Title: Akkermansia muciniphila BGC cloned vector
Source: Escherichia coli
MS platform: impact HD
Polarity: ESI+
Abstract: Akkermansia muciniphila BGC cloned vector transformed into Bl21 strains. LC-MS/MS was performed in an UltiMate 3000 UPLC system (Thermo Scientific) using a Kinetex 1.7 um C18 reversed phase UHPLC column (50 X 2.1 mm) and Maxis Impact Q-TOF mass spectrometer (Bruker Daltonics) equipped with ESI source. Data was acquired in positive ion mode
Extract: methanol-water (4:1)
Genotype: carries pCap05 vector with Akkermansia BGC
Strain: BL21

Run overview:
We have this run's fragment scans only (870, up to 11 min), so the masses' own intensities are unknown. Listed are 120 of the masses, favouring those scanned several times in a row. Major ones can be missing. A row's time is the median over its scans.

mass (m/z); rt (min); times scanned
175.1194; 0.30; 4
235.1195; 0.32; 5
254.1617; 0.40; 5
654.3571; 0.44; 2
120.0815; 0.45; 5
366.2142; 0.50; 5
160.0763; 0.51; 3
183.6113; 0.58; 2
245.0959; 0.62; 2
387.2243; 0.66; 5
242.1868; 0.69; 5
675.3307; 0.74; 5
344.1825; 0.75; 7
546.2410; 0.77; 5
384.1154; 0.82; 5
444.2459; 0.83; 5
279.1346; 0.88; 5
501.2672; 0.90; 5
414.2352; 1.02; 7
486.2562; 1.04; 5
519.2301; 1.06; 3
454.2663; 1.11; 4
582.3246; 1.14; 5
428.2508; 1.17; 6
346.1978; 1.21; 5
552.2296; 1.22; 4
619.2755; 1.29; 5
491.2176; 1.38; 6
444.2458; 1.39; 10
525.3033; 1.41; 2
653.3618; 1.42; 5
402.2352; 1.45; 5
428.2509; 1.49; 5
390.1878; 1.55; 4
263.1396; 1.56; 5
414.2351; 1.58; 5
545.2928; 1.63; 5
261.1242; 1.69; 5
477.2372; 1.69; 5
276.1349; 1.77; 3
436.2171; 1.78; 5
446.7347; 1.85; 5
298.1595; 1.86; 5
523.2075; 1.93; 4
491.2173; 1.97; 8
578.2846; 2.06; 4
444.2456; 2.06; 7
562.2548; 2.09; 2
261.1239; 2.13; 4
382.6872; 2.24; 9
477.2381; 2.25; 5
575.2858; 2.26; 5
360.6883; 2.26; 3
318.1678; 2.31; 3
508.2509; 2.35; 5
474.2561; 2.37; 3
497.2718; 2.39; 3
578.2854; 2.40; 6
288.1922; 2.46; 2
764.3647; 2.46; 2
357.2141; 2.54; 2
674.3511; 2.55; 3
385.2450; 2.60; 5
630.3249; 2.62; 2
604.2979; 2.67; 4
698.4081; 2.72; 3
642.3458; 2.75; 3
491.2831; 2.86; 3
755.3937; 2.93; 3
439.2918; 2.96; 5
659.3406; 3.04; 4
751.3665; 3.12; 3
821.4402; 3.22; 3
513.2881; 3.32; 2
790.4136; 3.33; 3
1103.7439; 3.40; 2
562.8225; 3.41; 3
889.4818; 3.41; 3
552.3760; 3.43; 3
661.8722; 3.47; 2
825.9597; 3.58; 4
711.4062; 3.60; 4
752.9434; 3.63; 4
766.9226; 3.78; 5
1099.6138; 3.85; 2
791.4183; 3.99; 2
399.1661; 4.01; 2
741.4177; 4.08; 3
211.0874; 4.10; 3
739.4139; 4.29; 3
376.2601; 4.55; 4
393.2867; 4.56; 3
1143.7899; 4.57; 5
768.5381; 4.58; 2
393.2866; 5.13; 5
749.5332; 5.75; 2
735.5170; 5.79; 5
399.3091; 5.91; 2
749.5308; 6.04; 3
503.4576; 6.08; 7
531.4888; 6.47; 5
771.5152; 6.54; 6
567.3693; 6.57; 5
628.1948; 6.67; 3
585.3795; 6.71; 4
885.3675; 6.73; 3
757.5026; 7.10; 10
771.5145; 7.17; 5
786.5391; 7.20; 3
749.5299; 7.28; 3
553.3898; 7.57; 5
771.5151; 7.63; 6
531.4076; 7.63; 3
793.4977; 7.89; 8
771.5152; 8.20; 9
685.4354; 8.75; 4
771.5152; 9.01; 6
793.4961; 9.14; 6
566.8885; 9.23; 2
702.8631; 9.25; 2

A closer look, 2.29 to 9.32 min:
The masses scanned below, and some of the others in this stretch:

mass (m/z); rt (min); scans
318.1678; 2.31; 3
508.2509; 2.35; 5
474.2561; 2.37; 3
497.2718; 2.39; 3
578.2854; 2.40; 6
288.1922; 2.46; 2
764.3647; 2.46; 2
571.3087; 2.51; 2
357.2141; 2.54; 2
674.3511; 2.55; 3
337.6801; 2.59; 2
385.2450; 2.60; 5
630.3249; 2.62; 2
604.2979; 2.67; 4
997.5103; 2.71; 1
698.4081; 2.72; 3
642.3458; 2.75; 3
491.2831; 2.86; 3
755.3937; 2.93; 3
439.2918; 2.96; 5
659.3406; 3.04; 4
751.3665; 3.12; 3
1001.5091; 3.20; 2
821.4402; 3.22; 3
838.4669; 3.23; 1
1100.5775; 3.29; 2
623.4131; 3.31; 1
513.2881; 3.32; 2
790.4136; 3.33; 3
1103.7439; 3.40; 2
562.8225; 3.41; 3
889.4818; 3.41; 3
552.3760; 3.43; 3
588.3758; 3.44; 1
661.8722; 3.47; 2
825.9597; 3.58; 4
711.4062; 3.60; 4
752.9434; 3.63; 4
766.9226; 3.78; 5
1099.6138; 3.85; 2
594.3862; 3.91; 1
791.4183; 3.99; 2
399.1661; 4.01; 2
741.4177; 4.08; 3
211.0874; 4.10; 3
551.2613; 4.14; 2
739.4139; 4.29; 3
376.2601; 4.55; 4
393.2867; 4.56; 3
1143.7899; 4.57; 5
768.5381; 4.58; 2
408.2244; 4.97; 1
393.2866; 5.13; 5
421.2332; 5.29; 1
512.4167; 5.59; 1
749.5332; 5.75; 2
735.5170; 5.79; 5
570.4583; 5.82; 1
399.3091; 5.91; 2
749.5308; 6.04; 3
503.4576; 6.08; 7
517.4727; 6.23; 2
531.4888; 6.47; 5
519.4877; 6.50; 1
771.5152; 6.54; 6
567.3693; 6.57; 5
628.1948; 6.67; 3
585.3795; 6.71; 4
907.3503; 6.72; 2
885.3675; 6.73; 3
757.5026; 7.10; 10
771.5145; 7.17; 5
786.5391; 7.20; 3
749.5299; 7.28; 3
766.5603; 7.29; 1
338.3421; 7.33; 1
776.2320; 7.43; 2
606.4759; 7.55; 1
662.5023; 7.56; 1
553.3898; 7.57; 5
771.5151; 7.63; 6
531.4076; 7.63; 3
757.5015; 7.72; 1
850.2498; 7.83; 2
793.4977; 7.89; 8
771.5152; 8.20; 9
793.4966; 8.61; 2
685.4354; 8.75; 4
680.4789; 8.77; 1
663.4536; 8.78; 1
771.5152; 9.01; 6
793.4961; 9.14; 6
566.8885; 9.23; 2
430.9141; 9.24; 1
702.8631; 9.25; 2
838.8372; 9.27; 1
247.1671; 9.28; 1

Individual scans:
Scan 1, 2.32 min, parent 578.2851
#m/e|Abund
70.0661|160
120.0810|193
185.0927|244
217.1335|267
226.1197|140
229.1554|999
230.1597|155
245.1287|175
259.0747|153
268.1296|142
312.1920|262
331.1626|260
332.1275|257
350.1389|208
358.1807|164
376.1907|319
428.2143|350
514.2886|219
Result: Ion formula probably C24H44N5O9S+. Estimated probability 0.73.
Peak assignments: 70.0661 C4H8N+; 120.0810 C8H10N+; 185.0927 C8H13N2O3+; 226.1197 C10H16N3O3+; 229.1554 C11H21N2O3+; 245.1287 C14H17N2O2+; 268.1296 C12H18N3O4+; 312.1920 C15H26N3O4+; 331.1626 C13H23N4O6+; 350.1389 C13H24N3O6S+; 358.1807 C16H28N3O4S+; 514.2886 C23H40N5O8+

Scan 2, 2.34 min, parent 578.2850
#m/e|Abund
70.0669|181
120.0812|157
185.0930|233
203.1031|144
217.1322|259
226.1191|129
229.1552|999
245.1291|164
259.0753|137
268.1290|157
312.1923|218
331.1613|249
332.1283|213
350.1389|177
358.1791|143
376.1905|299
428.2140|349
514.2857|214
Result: Ion formula probably C24H44N5O9S+. Estimated probability 0.73.
Peak assignments: 120.0812 C8H10N+; 185.0930 C8H13N2O3+; 203.1031 C8H15N2O4+; 226.1191 C10H16N3O3+; 229.1552 C11H21N2O3+; 245.1291 C14H17N2O2+; 312.1923 C15H26N3O4+; 332.1283 C13H22N3O5S+; 350.1389 C13H24N3O6S+

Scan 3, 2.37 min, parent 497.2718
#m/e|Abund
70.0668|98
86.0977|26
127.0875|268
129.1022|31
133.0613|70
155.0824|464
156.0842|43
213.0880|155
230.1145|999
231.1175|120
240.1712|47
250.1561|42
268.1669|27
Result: [M+H]+ of C22H36N6O7; a weak lead is CCC(C)C(NC(=O)C1CCCN1C(=O)CN)C(=O)N1CCCC1C(=O)NC(CC(N)=O)C(=O)O or something close to it. Estimated probability 0.52.
Peak assignments: 127.0875 C6H11N2O+; 133.0613 C4H9N2O3+; 155.0824 C7H11N2O2+; 230.1145 C9H16N3O4+; 240.1712 C12H22N3O2+; 250.1561 C13H20N3O2+

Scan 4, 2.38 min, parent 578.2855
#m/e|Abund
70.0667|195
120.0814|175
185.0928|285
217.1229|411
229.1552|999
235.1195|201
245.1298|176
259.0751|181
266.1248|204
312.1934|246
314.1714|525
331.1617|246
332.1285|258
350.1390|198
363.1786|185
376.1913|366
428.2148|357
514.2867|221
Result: Ion formula probably C24H44N5O9S+. This scan alone may not settle the call. Estimated probability 0.71.
Peak assignments: 120.0814 C8H10N+; 185.0928 C8H13N2O3+; 217.1229 C14H17O2+; 229.1552 C11H21N2O3+; 245.1298 C14H17N2O2+; 312.1934 C15H26N3O4+; 332.1285 C13H22N3O5S+; 350.1390 C13H24N3O6S+; 363.1786 C15H27N2O8+; 376.1913 C16H30N3O5S+; 514.2867 C23H40N5O8+

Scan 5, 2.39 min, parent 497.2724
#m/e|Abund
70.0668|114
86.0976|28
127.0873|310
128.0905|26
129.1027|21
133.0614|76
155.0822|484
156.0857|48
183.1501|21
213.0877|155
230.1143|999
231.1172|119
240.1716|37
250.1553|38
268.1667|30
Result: [M+H]+ of C22H36N6O7; a weak lead is CCC(C)C(NC(=O)C1CCCN1C(=O)CN)C(=O)N1CCCC1C(=O)NC(CC(N)=O)C(=O)O or something close to it. Estimated probability 0.52.
Peak assignments: 127.0873 C6H11N2O+; 133.0614 C4H9N2O3+; 155.0822 C7H11N2O2+; 213.0877 C9H13N2O4+; 230.1143 C9H16N3O4+

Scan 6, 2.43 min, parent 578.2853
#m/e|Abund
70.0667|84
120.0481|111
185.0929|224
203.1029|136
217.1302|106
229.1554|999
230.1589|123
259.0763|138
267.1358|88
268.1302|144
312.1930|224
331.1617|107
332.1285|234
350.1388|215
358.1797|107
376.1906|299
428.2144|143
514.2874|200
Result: Ion C24H44N5O9S+, likely [M+H]+ of C24H43N5O9S; structure open. Estimated probability 0.87.
Peak assignments: 120.0481 C4H10NOS+; 185.0929 C8H13N2O3+; 203.1029 C8H15N2O4+; 217.1302 C8H17N4O3+; 229.1554 C11H21N2O3+; 267.1358 C13H19N2O4+; 268.1302 C12H18N3O4+; 312.1930 C15H26N3O4+; 331.1617 C13H23N4O6+; 332.1285 C13H22N3O5S+; 350.1388 C13H24N3O6S+; 514.2874 C23H40N5O8+

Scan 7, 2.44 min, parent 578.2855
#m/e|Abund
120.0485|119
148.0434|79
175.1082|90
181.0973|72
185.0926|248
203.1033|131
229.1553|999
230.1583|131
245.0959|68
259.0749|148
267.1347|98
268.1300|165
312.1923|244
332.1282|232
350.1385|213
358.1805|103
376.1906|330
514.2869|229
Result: Ion C24H44N5O9S+, likely [M+H]+ of C24H43N5O9S; structure open. Estimated probability 0.87.
Peak assignments: 120.0485 C4H10NOS+; 148.0434 C5H10NO2S+; 175.1082 C7H15N2O3+; 181.0973 C9H13N2O2+; 185.0926 C8H13N2O3+; 203.1033 C8H15N2O4+; 229.1553 C11H21N2O3+; 267.1347 C13H19N2O4+; 268.1300 C12H18N3O4+; 312.1923 C15H26N3O4+; 332.1282 C13H22N3O5S+; 358.1805 C16H28N3O4S+; 514.2869 C23H40N5O8+

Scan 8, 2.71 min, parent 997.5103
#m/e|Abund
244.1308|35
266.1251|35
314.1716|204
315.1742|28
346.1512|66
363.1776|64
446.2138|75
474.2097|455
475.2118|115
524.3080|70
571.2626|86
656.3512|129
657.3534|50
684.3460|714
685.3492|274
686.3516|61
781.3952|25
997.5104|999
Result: Ion C46H69N12O13+, likely [M+H]+ of C46H68N12O13; structure open. Estimated probability 0.73.
Possible structures for C46H68N12O13 [M+H]+ (probability): 0.08 CC(C)CC(NC(=O)C1CCCN1C(=O)C(CCC(N)=O)NC(=O)C(Cc1cnc[nH]1)NC(=O)C1CCCN1C(=O)C1CCC(=O)N1)C(=O)N1CCCC1C(=O)N1CCCC1C(=O)NC(C(=O)O)C(C)O (in silico); 0.03 CCC(C)C(NC(=O)C1CCCN1C(=O)C(CCC(N)=O)NC(=O)C(Cc1cnc[nH]1)NC(=O)C1CCCN1C(=O)C1CCC(=O)N1)C(=O)N1CCCC1C(=O)N1CCCC1C(=O)NC(C(=O)O)C(C)O (in silico); 0.89 something else

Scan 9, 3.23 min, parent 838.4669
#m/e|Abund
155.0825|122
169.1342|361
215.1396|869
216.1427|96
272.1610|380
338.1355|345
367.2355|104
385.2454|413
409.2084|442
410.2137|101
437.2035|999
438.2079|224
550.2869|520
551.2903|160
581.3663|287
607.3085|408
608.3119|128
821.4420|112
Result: Ion formula probably C38H64N9O12+. Another ion of the same compound would help confirm this. Estimated probability 0.72.
Peak assignments: 155.0825 C7H11N2O2+; 169.1342 C9H17N2O+; 215.1396 C10H19N2O3+; 821.4420 C38H61N8O12+

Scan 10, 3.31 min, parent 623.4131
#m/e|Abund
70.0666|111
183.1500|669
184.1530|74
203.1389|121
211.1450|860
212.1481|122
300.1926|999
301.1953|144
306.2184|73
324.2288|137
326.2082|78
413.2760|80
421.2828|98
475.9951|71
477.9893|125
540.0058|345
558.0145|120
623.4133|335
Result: Ion C31H55N6O7+, likely [M+H]+ of C31H54N6O7; structure open. Estimated probability 0.88.
Peak assignments: 70.0666 C4H8N+; 183.1500 C10H19N2O+; 211.1450 C11H19N2O2+; 300.1926 C14H26N3O4+; 306.2184 C17H28N3O2+; 324.2288 C17H30N3O3+; 326.2082 C16H28N3O4+; 421.2828 C22H37N4O4+; 623.4133 C31H55N6O7+ (precursor)

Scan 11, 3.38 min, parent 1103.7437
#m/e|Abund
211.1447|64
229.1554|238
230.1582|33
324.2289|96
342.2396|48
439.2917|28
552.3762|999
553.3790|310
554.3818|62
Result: Composition C56H99N10O12+; not identified further. Some main peaks are unassigned, so the spectrum may be mixed.

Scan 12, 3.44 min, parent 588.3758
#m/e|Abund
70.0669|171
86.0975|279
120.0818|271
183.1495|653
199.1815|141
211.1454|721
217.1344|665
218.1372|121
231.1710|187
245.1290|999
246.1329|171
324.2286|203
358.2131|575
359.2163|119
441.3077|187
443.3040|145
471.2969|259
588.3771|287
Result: Ion C31H50N5O6+, likely [M+H]+ of C31H49N5O6; structure open. Estimated probability 0.99.
Possible structures for C31H49N5O6 [M+H]+ (probability): 0.15 CCC(C)C(NC(=O)C(NC(=O)C1CCCN1C(=O)C(N)Cc1ccccc1)C(C)CC)C(=O)NC(C(=O)O)C(C)C; 0.04 CCC(C)C(NC(=O)C1CCCN1C(=O)C(N)Cc1ccccc1)C(=O)NC(CC(C)C)C(=O)NC(C(=O)O)C(C)C; 0.81 something else
Peak assignments: 86.0975 C5H12N+; 120.0818 C8H10N+; 183.1495 C10H19N2O+; 199.1815 C11H23N2O+; 211.1454 C11H19N2O2+; 217.1344 C13H17N2O+; 231.1710 C11H23N2O3+; 245.1290 C14H17N2O2+; 324.2286 C17H30N3O3+; 441.3077 C22H41N4O5+; 443.3040 C25H39N4O3+; 471.2969 C26H39N4O4+; 588.3771 C31H50N5O6+ (precursor)

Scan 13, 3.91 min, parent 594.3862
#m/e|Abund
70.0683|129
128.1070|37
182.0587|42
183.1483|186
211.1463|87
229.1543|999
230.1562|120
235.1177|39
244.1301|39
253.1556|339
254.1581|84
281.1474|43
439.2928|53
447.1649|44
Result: Ion C30H52N5O7+, likely [M+H]+ of C30H51N5O7; structure open. Estimated probability 0.85.
Peak assignments: 211.1463 C11H19N2O2+; 253.1556 C13H21N2O3+; 281.1474 C9H21N4O6+; 439.2928 C22H39N4O5+

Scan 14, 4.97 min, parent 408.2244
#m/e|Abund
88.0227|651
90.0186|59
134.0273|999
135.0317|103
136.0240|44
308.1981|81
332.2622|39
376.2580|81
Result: Formula candidates: C19H38NO4S2+, score 0.16. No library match.

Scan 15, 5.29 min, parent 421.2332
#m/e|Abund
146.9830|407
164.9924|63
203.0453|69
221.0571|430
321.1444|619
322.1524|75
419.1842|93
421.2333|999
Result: Ion C18H39NaO7P+, likely [M+Na]+ of C18H39O7P; structure open. Estimated probability 0.99.
Possible structures for C18H39O7P [M+Na]+ (probability): 0.17 Tri(butoxyethyl)phosphate, CCCCOCCOP(=O)(OCCOCCCC)OCCOCCCC; 0.83 something else
Peak assignments: 146.9830 C2H5NaO4P+; 164.9924 C2H7NaO5P+; 203.0453 C6H13NaO4P+; 321.1444 C12H27NaO6P+; 421.2333 C18H39NaO7P+ (precursor)

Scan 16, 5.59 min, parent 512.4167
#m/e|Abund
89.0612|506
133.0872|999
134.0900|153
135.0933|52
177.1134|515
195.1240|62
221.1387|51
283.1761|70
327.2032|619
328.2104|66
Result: Ion C26H58NO8+, likely [M+NH4]+ of C26H54O8; structure open. Estimated probability 0.93. Likely class: Organooxygen compounds.
Possible structures for C26H54O8 [M+NH4]+ (probability): 0.38 Dodecylheptaglycol, CCCCCCCCCCCCOCCOCCOCCOCCOCCOCCOCCO; 0.04 CCCCCCCCCCC(C)OCCOCCOCCOCCOCCOCCOCCO (in silico); 0.04 CCCCCCCC(CCCC)OCCOCCOCCOCCOCCOCCOCCO; 0.54 something else
Peak assignments: 89.0612 C4H9O2+; 133.0872 C6H13O3+; 177.1134 C8H17O4+; 195.1240 C8H19O5+; 221.1387 C10H21O5+; 283.1761 C12H27O7+; 327.2032 C14H31O8+

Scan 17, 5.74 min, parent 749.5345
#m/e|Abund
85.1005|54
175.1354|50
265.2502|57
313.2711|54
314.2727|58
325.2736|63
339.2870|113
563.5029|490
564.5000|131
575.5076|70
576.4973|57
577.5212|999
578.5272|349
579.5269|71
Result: Ion C40H78O10P+, likely [M+H]+ of C40H77O10P; structure open. Estimated probability 0.94.
Peak assignments: 85.1005 C6H13+; 325.2736 C20H37O3+; 563.5029 C36H67O4+; 575.5076 C37H67O4+; 577.5212 C37H69O4+

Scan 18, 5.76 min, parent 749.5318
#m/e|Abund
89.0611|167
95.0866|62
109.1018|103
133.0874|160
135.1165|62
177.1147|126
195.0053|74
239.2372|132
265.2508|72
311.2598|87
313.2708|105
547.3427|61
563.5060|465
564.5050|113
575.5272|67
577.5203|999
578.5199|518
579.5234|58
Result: Ion C40H78O10P+, likely [M+H]+ of C40H77O10P; structure open. Estimated probability 0.92.
Peak assignments: 95.0866 C7H11+; 109.1018 C8H13+; 135.1165 C10H15+; 195.0053 C5H8O6P+; 239.2372 C16H31O+; 311.2598 C19H35O3+; 547.3427 C28H52O8P+; 563.5060 C36H67O4+; 575.5272 C34H71O6+; 577.5203 C37H69O4+

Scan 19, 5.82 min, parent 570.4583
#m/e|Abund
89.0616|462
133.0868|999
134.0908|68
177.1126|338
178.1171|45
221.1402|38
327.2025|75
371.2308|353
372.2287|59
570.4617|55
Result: Ion C29H64NO9+, likely [M+NH4]+ of C29H60O9; structure open. Estimated probability 0.95.
Possible structures for C29H60O9 [M+NH4]+ (probability): 0.26 CCCCCCCCCCCC(C)OCCOCCOCCOCCOCCOCCOCCOCCO; 0.14 CCCCCCCCCCCCCOCCOCCOCCOCCOCCOCCOCCOCCO; 0.04 CCCCCCCCCCC(CC)OCCOCCOCCOCCOCCOCCOCCOCCO (in silico); 0.03 CCCCCCC(CCCCCC)OCCOCCOCCOCCOCCOCCOCCOCCO (in silico); 0.53 something else
Peak assignments: 133.0868 C6H13O3+; 177.1126 C8H17O4+; 327.2025 C14H31O8+; 371.2308 C16H35O9+; 570.4617 C29H64NO9+ (precursor)

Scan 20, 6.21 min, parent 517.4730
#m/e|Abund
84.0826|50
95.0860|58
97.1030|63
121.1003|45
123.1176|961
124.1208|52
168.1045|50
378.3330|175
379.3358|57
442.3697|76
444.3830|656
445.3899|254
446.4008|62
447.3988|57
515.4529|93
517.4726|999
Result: Formula candidates: C33H61N2O2+, score 0.60. Top candidate: [M+H]+ of C33H60N2O2. Under C33H61N2O2+: peaks explained: 447.3988 C28H51N2O2+, 446.4008 C29H52NO2+, 444.3830 C29H50NO2+, 123.1176 C9H15+, 95.0860 C7H11+. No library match.

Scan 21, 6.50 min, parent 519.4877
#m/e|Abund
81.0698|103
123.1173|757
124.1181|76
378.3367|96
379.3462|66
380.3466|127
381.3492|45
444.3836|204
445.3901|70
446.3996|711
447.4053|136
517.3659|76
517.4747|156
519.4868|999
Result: Ion C33H63N2O2+, likely [M+H]+ of C33H62N2O2; structure open. Estimated probability 0.77.
Possible structures for C33H62N2O2 [M+H]+ (probability): 0.19 CCCCCCCCCCCCCCCCCCCCC1CC(=O)N(C2CC(C)(C)NC(C)(C)C2)C1=O (in silico); 0.81 something else
Peak assignments: 81.0698 C6H9+; 123.1173 C9H15+; 378.3367 C24H44NO2+; 446.3996 C29H52NO2+; 519.4868 C33H63N2O2+ (precursor)

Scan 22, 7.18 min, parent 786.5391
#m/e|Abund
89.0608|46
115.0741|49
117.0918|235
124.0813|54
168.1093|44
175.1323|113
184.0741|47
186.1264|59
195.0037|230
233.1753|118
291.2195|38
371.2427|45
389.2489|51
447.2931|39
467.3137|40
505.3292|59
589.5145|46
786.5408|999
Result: Fragments with one fitting formula: 89.0608 C4H9O2+. No formula scored well. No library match.

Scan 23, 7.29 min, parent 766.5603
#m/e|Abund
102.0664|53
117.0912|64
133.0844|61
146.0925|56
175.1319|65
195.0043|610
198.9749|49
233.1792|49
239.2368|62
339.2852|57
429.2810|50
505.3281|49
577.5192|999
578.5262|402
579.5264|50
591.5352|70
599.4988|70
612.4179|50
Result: Composition C40H81NO10P+; not identified further. Estimated probability 0.99.
Peak assignments: 117.0912 C6H13O2+; 239.2368 C16H31O+; 577.5192 C37H69O4+; 578.5262 C33H73NO4P+; 591.5352 C38H71O4+

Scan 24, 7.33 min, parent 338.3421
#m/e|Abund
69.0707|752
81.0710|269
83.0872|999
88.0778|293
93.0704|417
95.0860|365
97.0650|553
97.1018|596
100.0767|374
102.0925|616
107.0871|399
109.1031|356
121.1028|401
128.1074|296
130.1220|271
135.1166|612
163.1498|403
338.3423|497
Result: [M+H]+ of C22H43NO. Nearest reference: FA 22:1 amide; the fit is partial.
Peak assignments: 69.0707 C5H9+; 81.0710 C6H9+; 83.0872 C6H11+; 93.0704 C7H9+; 95.0860 C7H11+; 97.0650 C6H9O+; 97.1018 C7H13+; 100.0767 C5H10NO+; 107.0871 C8H11+; 121.1028 C9H13+; 128.1074 C7H14NO+; 135.1166 C10H15+; 163.1498 C12H19+; 338.3423 C22H44NO+ (precursor)

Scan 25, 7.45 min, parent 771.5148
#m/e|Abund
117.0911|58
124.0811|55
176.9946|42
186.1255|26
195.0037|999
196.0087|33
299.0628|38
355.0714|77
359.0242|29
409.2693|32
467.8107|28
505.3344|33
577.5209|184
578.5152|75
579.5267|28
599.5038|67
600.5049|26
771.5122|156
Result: Ion C40H77NaO10P+, likely [M+Na]+ of C40H77O10P; structure open. Estimated probability 0.85.
Peak assignments: 117.0911 C6H13O2+; 195.0037 C3H9NaO6P+; 771.5122 C40H77NaO10P+ (precursor)

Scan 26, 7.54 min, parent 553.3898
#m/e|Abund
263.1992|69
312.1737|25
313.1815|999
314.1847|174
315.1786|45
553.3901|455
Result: Ion C30H58NaO5S+, likely [M+Na]+ of C30H58O5S; structure open. Estimated probability 0.71.
Possible structures for C30H58O5S [M+Na]+ (probability): 0.37 Didodecyl 3,3'-sulphinylbispropionate, CCCCCCCCCCCCOC(=O)CC[S+]([O-])CCC(=O)OCCCCCCCCCCCC; 0.63 something else
Peak assignments: 263.1992 C15H28NaO2+; 313.1815 C15H30NaO3S+; 553.3901 C30H58NaO5S+ (precursor)

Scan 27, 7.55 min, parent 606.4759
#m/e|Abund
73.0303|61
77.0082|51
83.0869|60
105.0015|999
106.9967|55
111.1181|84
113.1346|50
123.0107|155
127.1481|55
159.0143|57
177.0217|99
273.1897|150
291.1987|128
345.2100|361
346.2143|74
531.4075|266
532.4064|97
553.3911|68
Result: Fragments with one fitting formula: 127.1481 C9H19+, 111.1181 C8H15+, 83.0869 C6H11+. No formula scored well. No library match.

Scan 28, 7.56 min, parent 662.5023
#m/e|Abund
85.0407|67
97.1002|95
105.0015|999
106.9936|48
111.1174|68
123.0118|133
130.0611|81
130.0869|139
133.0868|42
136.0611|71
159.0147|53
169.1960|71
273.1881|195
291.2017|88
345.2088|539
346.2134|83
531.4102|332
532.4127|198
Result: Fragments with one fitting formula: 169.1960 C12H25+, 111.1174 C8H15+, 85.0407 C3H5N2O+. No formula scored well. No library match.

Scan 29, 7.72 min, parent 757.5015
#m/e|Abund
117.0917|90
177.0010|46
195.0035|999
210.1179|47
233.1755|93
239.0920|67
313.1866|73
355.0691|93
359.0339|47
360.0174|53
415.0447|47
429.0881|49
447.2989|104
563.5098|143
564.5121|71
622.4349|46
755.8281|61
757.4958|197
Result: Ion formula probably C39H75NaO10P+.
Peak assignments: 117.0917 C6H13O2+; 195.0035 C3H9NaO6P+; 233.1755 C12H25O4+; 563.5098 C36H67O4+; 757.4958 C39H75NaO10P+ (precursor)

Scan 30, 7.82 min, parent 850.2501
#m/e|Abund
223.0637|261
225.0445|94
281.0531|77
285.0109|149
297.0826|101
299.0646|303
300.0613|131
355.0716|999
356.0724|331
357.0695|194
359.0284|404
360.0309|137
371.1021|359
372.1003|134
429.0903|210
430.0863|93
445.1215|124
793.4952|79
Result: Likely siloxane background ion. Estimated probability 0.95.

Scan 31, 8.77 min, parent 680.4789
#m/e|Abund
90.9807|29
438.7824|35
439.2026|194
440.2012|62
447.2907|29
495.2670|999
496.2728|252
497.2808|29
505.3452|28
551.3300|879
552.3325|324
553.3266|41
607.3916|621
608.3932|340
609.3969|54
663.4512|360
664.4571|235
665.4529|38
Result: Ion formula probably C42H67NO4P+. Estimated probability 0.86. Likely class: Organic phosphoric acids and derivatives.
Peak assignments: 439.2026 C26H32O4P+; 440.2012 C25H31NO4P+; 495.2670 C30H40O4P+; 551.3300 C34H48O4P+; 607.3916 C38H56O4P+; 608.3932 C37H55NO4P+; 664.4571 C41H63NO4P+

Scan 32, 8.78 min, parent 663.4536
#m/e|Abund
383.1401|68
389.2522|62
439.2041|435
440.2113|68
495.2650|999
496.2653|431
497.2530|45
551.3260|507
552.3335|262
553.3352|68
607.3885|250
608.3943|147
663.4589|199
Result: C42H63O4P, seen as [M+H]+. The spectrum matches Tris(2,4-di-tert-butylphenyl)phosphate, CC(C)(C)c1ccc(OP(=O)(Oc2ccc(C(C)(C)C)cc2C(C)(C)C)Oc2ccc(C(C)(C)C)cc2C(C)(C)C)c(C(C)(C)C)c1 (MSI level 2).
Peak assignments: 383.1401 C22H24O4P+; 439.2041 C26H32O4P+; 495.2650 C30H40O4P+; 663.4589 C42H64O4P+ (precursor)

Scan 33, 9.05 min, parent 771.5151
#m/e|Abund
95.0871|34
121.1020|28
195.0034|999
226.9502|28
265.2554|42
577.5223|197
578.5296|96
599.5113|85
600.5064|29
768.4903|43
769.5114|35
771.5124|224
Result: Ion C40H77NaO10P+, likely [M+Na]+ of C40H77O10P; structure open. Estimated probability 0.88.
Peak assignments: 195.0034 C3H9NaO6P+; 265.2554 C18H33O+; 771.5124 C40H77NaO10P+ (precursor)

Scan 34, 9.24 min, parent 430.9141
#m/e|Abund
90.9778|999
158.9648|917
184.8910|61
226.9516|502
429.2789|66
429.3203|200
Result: Likely salt cluster ion. Estimated probability 0.84.

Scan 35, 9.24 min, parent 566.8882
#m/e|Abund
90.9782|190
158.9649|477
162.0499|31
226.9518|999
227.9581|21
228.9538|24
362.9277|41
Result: Likely salt cluster ion. Estimated probability 0.80.

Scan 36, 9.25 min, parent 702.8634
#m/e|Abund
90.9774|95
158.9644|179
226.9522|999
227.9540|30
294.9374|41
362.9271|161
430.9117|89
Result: Likely salt cluster ion. This scan alone may not settle the call. Estimated probability 0.73.

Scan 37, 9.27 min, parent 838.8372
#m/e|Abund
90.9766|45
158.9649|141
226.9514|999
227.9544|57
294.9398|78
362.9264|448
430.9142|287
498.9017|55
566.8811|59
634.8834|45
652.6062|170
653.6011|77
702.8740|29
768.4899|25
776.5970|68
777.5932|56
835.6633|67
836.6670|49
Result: Likely salt cluster ion. Estimated probability 0.89.

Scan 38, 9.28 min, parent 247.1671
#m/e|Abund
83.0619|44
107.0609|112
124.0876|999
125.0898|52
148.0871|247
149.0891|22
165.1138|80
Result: Ion formula probably C12H19N6+. Estimated probability 0.74.
Peak assignments: 83.0619 C4H7N2+; 107.0609 C6H7N2+; 124.0876 C6H10N3+; 148.0871 C8H10N3+; 165.1138 C8H13N4+

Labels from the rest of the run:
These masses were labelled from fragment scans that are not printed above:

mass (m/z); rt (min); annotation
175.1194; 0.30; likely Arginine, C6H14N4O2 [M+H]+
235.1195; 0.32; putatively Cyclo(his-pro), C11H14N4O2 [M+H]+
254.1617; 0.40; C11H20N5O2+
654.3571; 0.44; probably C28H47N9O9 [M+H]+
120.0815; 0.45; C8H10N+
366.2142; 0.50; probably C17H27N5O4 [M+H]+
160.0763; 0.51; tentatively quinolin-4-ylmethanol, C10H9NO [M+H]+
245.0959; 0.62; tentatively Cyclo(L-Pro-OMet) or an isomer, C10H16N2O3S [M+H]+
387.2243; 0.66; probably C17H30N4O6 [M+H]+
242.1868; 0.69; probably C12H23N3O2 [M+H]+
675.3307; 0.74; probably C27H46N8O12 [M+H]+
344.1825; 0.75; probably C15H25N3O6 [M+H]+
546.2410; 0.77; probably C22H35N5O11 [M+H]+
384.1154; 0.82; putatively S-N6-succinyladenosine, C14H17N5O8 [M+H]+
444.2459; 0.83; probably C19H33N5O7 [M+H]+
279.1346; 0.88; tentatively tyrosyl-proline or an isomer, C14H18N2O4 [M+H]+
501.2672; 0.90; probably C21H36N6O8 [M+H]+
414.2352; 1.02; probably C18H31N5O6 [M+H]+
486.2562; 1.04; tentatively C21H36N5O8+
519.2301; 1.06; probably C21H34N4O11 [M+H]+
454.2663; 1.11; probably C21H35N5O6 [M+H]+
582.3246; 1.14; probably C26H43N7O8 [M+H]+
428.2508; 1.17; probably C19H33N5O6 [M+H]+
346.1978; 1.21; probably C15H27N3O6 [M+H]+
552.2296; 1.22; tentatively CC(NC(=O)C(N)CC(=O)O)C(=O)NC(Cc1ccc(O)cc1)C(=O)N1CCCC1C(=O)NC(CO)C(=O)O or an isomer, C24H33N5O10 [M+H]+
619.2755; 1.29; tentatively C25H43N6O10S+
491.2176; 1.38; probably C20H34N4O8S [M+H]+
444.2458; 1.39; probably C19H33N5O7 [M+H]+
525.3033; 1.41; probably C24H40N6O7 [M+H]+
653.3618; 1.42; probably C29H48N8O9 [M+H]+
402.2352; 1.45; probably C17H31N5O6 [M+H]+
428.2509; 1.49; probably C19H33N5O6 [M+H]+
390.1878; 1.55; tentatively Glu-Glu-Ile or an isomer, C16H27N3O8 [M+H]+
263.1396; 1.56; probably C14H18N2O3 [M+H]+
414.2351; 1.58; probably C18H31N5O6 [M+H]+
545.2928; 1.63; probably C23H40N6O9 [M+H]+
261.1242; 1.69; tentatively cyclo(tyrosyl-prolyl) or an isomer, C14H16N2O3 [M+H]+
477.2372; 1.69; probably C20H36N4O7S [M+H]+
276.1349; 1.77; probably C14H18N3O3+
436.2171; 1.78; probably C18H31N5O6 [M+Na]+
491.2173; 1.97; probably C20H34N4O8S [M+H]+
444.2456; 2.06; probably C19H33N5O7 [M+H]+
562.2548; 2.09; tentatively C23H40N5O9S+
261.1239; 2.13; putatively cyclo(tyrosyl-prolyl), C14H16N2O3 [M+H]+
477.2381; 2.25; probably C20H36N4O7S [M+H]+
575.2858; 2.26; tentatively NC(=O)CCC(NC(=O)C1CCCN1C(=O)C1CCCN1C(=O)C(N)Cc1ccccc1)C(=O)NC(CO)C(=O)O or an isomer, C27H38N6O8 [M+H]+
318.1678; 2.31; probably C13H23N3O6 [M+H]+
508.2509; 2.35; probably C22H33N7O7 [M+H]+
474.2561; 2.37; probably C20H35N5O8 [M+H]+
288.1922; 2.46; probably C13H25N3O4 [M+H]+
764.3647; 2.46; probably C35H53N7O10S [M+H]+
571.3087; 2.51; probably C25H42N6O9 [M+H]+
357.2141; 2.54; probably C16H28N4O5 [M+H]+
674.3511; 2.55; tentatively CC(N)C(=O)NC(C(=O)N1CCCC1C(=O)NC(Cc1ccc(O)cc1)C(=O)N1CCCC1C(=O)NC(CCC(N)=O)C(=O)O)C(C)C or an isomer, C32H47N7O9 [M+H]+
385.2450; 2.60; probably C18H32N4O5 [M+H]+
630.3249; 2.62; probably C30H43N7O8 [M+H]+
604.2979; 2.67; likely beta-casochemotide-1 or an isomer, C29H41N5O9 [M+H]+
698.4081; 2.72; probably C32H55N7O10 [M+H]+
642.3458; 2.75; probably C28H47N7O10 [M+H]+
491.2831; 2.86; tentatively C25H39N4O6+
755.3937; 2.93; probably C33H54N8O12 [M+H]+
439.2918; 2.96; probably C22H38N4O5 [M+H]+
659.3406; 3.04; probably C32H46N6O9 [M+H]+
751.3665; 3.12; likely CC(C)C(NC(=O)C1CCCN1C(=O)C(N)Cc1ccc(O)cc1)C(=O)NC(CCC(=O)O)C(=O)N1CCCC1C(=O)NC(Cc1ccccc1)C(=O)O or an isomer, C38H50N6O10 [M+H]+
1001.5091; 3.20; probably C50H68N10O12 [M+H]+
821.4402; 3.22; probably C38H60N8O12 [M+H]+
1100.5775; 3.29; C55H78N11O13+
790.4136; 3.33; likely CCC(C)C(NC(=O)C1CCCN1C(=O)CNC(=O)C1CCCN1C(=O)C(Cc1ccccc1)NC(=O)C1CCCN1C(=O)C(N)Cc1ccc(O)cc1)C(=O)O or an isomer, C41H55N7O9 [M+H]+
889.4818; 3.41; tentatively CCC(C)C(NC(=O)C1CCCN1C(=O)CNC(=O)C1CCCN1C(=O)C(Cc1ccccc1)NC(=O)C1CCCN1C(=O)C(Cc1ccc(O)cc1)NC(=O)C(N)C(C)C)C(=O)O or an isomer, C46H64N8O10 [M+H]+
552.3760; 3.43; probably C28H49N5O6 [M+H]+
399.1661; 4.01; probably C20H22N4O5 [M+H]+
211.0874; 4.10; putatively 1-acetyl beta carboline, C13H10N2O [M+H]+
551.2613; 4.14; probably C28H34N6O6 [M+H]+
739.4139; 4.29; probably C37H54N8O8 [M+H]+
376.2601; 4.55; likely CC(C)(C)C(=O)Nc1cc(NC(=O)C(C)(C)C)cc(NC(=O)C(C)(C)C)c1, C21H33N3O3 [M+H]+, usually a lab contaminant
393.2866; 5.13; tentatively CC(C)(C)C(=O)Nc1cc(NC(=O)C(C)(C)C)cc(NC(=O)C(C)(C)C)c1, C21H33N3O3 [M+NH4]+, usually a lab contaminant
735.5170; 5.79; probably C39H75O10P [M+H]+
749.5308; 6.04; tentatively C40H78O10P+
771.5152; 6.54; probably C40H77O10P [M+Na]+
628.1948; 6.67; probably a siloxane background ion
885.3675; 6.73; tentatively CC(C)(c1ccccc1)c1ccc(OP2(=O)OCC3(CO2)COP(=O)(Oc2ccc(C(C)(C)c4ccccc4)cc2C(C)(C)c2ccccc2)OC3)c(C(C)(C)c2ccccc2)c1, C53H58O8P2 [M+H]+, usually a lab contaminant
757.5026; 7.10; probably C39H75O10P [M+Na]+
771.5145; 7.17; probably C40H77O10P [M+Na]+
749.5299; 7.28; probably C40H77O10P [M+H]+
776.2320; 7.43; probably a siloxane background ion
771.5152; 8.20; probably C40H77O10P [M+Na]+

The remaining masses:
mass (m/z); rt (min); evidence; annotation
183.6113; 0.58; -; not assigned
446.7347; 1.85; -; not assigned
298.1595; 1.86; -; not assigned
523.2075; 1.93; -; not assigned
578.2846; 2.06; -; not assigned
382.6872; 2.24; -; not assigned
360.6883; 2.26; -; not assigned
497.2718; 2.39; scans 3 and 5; tentatively CCC(C)C(NC(=O)C1CCCN1C(=O)CN)C(=O)N1CCCC1C(=O)NC(CC(N)=O)C(=O)O or an isomer, C22H36N6O7 [M+H]+
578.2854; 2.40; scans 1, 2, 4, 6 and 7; probably C24H43N5O9S [M+H]+
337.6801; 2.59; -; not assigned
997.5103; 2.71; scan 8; probably C46H68N12O13 [M+H]+
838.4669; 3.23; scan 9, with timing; probably [M+NH4]+ of the molecule that gives 821.4402 (C38H60N8O12)
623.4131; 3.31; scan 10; probably C31H54N6O7 [M+H]+
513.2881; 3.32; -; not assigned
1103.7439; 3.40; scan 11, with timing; probably [2M+H]+ of the molecule that gives 552.3760 (C28H49N5O6)
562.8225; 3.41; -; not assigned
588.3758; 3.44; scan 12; probably C31H49N5O6 [M+H]+
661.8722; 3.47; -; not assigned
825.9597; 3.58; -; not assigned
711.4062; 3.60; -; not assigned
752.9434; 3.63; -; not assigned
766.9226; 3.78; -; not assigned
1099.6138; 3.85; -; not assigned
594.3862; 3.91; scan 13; probably C30H51N5O7 [M+H]+
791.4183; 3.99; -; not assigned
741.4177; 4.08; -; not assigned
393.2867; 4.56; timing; probably [M+NH4]+ of the molecule that gives 376.2601 (C21H33N3O3), usually a lab contaminant
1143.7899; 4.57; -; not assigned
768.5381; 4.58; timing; probably [2M+NH4]+ of the molecule that gives 376.2601 (C21H33N3O3), usually a lab contaminant
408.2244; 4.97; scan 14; not assigned
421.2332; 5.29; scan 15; probably C18H39O7P [M+Na]+
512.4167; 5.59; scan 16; probably C26H54O8 [M+NH4]+
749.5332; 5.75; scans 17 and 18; probably C40H77O10P [M+H]+
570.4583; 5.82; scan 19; probably C29H60O9 [M+NH4]+
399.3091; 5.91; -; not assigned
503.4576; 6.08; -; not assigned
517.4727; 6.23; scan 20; not assigned
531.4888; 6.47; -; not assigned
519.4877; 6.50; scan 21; probably C33H62N2O2 [M+H]+
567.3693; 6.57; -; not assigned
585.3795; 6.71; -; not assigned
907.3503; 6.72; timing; probably [M+Na]+ of the molecule that gives 885.3675 (C53H58O8P2), usually a lab contaminant
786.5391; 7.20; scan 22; not assigned
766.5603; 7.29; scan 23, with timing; probably [M+NH4]+ of the molecule that gives 749.5299 (C40H77O10P)
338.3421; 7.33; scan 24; tentatively FA 22:1 amide or an isomer, C22H43NO [M+H]+, usually a lab contaminant
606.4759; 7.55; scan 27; not assigned
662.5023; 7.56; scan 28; not assigned
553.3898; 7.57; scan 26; probably C30H58O5S [M+Na]+
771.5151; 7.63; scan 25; probably C40H77O10P [M+Na]+
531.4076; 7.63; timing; probably [M+H]+ of the molecule that gives 553.3898 (C30H58O5S)
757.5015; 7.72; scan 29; tentatively C39H75NaO10P+
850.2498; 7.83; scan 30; probably a siloxane background ion
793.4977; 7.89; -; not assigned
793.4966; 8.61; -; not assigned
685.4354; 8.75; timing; probably [M+Na]+ of the molecule that gives 663.4536 (putatively Tris(2,4-di-tert-butylphenyl)phosphate), usually a lab contaminant
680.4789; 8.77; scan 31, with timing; probably [M+NH4]+ of the molecule that gives 663.4536 (putatively Tris(2,4-di-tert-butylphenyl)phosphate), usually a lab contaminant
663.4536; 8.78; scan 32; putatively Tris(2,4-di-tert-butylphenyl)phosphate, C42H63O4P [M+H]+, usually a lab contaminant
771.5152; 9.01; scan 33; probably C40H77O10P [M+Na]+
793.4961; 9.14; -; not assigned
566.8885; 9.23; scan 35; probably a salt cluster ion
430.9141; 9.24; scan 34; probably a salt cluster ion
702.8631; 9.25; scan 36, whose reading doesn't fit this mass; not assigned
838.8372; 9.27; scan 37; probably a salt cluster ion
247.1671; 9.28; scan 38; tentatively C12H19N6+

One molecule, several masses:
- At 3.22 min, 2 masses probably come from one molecule, C38H60N8O12: 821.4402 [M+H]+ and 838.4669 [M+NH4]+.
- At 3.43 min, 2 masses probably come from one molecule, C28H49N5O6: 552.3760 [M+H]+ and 1103.7439 [2M+H]+.
- At 4.55 min, 3 masses probably come from one molecule, likely CC(C)(C)C(=O)Nc1cc(NC(=O)C(C)(C)C)cc(NC(=O)C(C)(C)C)c1 (C21H33N3O3), usually a lab contaminant: 376.2601 [M+H]+, 393.2867 [M+NH4]+ and 768.5381 [2M+NH4]+.
- At 6.73 min, 2 masses probably come from one molecule, tentatively CC(C)(c1ccccc1)c1ccc(OP2(=O)OCC3(CO2)COP(=O)(Oc2ccc(C(C)(C)c4ccccc4)cc2C(C)(C)c2ccccc2)OC3)c(C(C)(C)c2ccccc2)c1 (C53H58O8P2), usually a lab contaminant: 885.3675 [M+H]+ and 907.3503 [M+Na]+.
- At 7.28 min, 2 masses probably come from one molecule, C40H77O10P: 749.5299 [M+H]+ and 766.5603 [M+NH4]+.
- At 7.57 min, 2 masses probably come from one molecule, C30H58O5S: 553.3898 [M+Na]+ and 531.4076 [M+H]+.
- At 8.78 min, 3 masses probably come from one molecule, putatively Tris(2,4-di-tert-butylphenyl)phosphate (C42H63O4P), usually a lab contaminant: 663.4536 [M+H]+, 685.4354 [M+Na]+ and 680.4789 [M+NH4]+.